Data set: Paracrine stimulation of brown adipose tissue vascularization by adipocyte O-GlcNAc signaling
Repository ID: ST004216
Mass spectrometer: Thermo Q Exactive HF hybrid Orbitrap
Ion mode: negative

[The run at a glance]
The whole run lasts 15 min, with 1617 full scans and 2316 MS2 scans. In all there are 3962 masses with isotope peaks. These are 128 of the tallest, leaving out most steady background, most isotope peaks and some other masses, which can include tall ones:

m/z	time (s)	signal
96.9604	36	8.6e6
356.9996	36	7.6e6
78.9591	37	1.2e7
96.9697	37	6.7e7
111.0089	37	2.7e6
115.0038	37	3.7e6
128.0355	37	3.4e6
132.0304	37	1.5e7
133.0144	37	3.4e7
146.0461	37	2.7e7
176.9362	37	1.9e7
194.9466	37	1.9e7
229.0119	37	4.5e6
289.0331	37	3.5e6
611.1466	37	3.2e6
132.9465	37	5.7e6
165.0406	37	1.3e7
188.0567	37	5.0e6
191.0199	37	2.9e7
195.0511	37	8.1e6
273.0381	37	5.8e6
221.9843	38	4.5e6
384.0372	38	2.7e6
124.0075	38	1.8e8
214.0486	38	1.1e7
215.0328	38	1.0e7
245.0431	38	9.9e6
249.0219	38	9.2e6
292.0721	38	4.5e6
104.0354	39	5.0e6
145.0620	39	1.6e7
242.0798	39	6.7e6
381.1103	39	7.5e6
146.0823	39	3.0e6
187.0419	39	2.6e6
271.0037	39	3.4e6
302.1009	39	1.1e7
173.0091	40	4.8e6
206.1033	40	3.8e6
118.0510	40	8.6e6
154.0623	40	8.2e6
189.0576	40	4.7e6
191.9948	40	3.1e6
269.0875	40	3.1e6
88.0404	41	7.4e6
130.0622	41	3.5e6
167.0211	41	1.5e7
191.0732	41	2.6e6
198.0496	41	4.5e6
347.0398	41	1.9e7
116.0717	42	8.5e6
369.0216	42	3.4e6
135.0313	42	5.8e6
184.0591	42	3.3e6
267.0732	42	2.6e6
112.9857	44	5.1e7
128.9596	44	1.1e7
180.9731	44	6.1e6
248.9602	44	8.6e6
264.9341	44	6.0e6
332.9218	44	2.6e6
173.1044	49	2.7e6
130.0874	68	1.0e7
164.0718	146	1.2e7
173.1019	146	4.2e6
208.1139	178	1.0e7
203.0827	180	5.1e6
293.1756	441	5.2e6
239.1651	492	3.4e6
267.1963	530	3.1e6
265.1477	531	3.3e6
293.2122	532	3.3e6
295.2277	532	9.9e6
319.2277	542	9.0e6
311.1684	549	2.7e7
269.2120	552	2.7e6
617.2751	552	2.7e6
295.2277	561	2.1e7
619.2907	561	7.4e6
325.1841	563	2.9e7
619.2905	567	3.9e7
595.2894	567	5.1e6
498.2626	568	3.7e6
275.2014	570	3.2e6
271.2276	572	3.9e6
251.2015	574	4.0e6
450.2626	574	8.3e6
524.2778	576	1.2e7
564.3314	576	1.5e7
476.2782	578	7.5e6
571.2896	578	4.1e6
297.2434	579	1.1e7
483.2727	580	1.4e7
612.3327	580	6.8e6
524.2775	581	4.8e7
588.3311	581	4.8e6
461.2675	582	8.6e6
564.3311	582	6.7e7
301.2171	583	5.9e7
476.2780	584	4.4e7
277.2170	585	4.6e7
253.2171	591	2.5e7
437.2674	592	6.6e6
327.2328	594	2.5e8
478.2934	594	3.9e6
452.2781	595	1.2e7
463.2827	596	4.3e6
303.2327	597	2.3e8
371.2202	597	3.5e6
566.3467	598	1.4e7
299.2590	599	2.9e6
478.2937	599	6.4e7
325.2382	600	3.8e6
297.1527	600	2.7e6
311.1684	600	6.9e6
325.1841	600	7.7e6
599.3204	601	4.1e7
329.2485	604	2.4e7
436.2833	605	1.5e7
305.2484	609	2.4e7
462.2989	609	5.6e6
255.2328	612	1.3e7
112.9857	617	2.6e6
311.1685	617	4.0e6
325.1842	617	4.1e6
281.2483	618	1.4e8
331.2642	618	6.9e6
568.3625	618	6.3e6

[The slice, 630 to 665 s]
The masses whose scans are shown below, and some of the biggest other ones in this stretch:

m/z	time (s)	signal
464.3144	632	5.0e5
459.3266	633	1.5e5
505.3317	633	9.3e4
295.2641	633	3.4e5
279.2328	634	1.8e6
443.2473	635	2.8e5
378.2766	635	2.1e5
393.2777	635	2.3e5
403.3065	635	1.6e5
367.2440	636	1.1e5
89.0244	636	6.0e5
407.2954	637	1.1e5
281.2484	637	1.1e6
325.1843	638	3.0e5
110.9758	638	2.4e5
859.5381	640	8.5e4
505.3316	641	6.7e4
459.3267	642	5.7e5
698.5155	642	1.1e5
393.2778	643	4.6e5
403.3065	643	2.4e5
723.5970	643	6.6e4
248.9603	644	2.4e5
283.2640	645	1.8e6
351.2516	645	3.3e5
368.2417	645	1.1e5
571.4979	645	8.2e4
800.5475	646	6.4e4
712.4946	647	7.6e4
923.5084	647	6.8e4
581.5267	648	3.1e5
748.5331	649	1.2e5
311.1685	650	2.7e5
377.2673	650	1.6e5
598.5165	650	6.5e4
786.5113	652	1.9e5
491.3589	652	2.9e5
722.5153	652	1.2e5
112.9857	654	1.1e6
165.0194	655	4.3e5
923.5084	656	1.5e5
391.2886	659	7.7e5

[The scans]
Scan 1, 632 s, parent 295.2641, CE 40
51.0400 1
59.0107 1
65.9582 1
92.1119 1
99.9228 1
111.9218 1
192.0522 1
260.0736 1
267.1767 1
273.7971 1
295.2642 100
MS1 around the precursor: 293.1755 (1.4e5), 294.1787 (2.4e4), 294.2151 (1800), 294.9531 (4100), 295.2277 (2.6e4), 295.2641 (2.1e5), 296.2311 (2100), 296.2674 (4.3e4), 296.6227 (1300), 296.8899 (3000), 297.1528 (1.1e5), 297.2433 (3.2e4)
Best ion formula, uncertain: C19H35O2-. This scan alone may not settle the call.

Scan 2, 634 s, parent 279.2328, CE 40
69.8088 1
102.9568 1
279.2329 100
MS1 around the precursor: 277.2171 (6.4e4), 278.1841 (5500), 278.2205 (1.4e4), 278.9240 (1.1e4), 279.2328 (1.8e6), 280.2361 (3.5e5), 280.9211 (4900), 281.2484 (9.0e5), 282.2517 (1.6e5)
Composition C18H31O2-; not identified further. This scan alone may not settle the call.

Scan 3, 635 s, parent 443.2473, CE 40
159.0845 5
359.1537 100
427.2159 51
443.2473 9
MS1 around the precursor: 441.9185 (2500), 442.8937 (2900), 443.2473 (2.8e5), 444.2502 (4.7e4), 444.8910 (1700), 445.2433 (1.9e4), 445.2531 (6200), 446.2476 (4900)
Tentative formulas, best first: C23H39O6S-, score 0.43. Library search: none.

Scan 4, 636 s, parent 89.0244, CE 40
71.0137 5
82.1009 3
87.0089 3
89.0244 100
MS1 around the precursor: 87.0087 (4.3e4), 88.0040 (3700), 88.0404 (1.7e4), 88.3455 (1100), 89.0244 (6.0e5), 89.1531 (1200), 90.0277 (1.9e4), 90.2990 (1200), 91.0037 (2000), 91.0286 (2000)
C3H5O3-; most likely C3H6O3 as [M-H]-. No structure assigned.

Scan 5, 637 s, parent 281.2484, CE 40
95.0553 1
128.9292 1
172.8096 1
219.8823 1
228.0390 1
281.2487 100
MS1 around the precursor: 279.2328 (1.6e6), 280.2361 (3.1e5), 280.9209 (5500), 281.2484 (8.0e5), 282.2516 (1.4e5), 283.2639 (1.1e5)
Best ion formula, uncertain: C18H33O2-.

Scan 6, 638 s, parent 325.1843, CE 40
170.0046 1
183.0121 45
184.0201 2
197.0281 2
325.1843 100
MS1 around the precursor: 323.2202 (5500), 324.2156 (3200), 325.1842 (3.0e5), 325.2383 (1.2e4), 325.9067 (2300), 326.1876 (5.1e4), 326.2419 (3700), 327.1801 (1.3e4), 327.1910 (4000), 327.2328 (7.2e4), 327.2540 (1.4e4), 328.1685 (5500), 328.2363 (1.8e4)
[M-H]- of C18H30O3S; a weak lead is 4-dodecan-6-ylbenzenesulfonic acid, CCCCCCC(CCCCC)c1ccc(S(=O)(=O)O)cc1 or something close to it. Estimated probability 0.52.
Fragment ions:
- 183.0121 C8H7O3S- (C10H22 lost)
- 197.0281 C9H9O3S- (C9H20 lost)
- 325.1843 C18H29O3S- precursor

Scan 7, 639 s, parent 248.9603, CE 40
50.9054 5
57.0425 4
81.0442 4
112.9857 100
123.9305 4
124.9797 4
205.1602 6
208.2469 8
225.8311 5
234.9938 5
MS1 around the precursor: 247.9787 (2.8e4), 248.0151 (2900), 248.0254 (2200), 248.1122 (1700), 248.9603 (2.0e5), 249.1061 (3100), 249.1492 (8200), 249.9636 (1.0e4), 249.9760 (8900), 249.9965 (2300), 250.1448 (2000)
Likely inorganic or metal-containing ion. Estimated probability 0.65.

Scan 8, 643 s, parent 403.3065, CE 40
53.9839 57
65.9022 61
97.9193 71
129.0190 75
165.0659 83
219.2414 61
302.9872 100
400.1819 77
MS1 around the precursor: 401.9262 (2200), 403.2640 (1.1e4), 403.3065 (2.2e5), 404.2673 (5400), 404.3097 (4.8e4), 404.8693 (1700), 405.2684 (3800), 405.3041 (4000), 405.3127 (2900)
Best ion formula, uncertain: C22H43O6-.

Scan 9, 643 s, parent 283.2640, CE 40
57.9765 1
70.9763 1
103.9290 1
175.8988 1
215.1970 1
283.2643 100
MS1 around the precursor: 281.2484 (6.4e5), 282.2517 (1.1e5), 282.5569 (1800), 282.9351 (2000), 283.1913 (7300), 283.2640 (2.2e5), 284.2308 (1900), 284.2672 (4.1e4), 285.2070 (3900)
Best ion formula, uncertain: C18H35O2-.

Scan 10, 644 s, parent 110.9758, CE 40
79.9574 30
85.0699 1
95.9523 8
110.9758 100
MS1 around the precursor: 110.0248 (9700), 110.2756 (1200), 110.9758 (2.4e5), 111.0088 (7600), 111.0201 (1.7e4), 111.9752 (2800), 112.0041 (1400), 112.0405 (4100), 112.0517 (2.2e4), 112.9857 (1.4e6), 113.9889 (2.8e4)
Tentatively Methyl bisulfate, COS(=O)(=O)O (CH4O4S, [M-H]-). Estimated probability 0.64.
Ranked candidates for CH4O4S [M-H]-:
- Methyl bisulfate, COS(=O)(=O)O: 0.64
- something else: 0.36

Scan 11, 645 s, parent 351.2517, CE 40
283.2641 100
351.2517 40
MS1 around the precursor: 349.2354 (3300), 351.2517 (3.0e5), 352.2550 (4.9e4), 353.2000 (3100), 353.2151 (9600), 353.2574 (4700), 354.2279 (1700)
Best ion formula, uncertain: C19H36NaO4-. Another ion of the same compound would help confirm this. Estimated probability 0.90.
Fragment ions:
- 283.2641 C18H35O2- (CHNaO2 lost)
- 351.2517 C19H36NaO4- precursor

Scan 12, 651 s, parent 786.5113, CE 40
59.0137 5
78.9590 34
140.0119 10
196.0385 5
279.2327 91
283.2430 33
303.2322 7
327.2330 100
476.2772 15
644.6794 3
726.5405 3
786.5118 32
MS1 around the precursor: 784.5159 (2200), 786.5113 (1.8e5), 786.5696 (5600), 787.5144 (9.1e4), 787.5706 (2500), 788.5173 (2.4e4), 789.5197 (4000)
[M-H]- of PE 18:2_22:6, C45H74NO8P (rule-based lipid annotation).
Fragment ions:
- 59.0137 C2H3O2-
- 78.9590 O3P-
- 140.0119 C2H7NO4P-
- 196.0385 C5H11NO5P-
- 279.2327 C18H31O2-
- 283.2430 C21H31-
- 303.2322 C20H31O2-
- 327.2330 C22H31O2-
- 476.2772 C23H43NO7P-
- 786.5118 C45H73NO8P- precursor

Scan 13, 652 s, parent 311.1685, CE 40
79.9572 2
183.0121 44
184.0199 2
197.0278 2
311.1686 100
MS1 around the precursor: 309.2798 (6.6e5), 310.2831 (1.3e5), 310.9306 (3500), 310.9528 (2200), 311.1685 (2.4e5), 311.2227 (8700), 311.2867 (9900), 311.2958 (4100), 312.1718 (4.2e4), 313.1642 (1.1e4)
C17H27O3S-; most likely C17H28O3S as [M-H]-. No structure assigned. Estimated probability 0.98. Class: Benzene and substituted derivatives.
Fragment ions:
- 183.0121 C8H7O3S- (C9H20 lost)
- 197.0278 C9H9O3S- (C8H18 lost)
- 311.1686 C17H27O3S- precursor
Ranked candidates for C17H28O3S [M-H]-:
- 4-undecan-3-ylbenzenesulfonic acid, CCCCCCCCC(CC)c1ccc(S(=O)(=O)O)cc1: 0.13
- 4-undecan-6-ylbenzenesulfonic acid, CCCCCC(CCCCC)c1ccc(S(=O)(=O)O)cc1: 0.11
- C11-LAS, CCCCCCC(CCCC)c1ccc(S(=O)(=O)O)cc1: 0.07
- 4-undecan-2-ylbenzenesulfonic acid, CCCCCCCCCC(C)c1ccc(S(=O)(=O)O)cc1: 0.07
- something else: 0.62

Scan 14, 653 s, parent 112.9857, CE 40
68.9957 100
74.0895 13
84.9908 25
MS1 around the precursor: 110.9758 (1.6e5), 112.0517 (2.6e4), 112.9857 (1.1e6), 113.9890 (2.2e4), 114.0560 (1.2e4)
Composition C2F3O2-; not identified further. Estimated probability 1.00.
Fragment ions:
- 68.9957 CF3- (CO2 lost)
- 84.9908 CF3O- (CO lost)

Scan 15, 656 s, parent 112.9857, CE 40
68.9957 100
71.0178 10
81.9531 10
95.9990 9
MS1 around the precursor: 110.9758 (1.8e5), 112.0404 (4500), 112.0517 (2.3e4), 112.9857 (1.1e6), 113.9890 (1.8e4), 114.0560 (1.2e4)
Composition C2F3O2-; not identified further. Estimated probability 0.99.
Fragment ions:
- 68.9957 CF3- (CO2 lost)

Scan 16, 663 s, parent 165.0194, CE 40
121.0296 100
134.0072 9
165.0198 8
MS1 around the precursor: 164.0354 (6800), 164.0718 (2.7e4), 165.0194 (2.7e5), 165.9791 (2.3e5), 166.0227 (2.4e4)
C8H5O4-; most likely C8H6O4 as [M-H]-. No structure assigned. Estimated probability 0.99.
Fragment ions:
- 121.0296 C7H5O2- (CO2 lost)
- 165.0198 C8H5O4- precursor
Ranked candidates for C8H6O4 [M-H]-:
- Terephthalic acid, O=C(O)c1ccc(C(=O)O)cc1: 0.34
- something else: 0.66

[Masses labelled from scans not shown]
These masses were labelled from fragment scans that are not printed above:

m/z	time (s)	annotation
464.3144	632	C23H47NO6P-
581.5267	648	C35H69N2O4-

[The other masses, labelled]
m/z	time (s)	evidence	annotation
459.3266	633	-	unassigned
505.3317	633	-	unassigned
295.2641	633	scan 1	tentatively C19H35O2-
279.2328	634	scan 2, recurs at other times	probably C18H31O2- (perhaps background, or a peak's tail)
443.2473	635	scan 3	unassigned
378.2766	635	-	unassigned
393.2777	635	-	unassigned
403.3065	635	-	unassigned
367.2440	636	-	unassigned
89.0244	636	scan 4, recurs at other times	probably C3H6O3 [M-H]- (perhaps background, or a peak's tail)
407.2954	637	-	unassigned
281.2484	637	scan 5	tentatively C18H33O2-
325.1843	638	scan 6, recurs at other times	tentatively 4-dodecan-6-ylbenzenesulfonic acid or an isomer, C18H30O3S [M-H]-, usually a lab contaminant (perhaps background, or a peak's tail)
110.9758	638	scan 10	tentatively Methyl bisulfate, CH4O4S [M-H]-
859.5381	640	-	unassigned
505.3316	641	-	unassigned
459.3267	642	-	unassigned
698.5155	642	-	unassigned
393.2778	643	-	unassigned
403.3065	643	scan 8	tentatively C22H43O6-
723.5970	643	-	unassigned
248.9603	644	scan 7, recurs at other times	probably an inorganic or metal-containing ion (perhaps background, or a peak's tail)
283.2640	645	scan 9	tentatively C18H35O2-
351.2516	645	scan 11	tentatively C19H36NaO4-
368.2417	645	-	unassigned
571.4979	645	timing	probably [M+Cl]- of the molecule that gives 581.5267 (C34H68N2O2)
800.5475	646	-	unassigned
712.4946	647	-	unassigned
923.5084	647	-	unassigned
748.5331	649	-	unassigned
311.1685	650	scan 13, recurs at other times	probably C17H28O3S [M-H]- (perhaps background, or a peak's tail)
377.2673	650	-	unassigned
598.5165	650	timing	probably [M+NO3]- of the molecule that gives 581.5267 (C34H68N2O2)
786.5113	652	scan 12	PE 18:2_22:6, C45H74NO8P [M-H]-
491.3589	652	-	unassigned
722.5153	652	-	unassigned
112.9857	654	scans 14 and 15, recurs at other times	C2F3O2- (perhaps background, or a peak's tail)
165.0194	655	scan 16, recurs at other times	probably C8H6O4 [M-H]- (perhaps background, or a peak's tail)
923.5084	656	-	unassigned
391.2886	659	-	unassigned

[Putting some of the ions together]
- At 648 s, 3 masses probably come from one molecule, C34H68N2O2: 581.5267 [M+HCOO]-, 571.4979 [M+Cl]- and 598.5165 [M+NO3]-.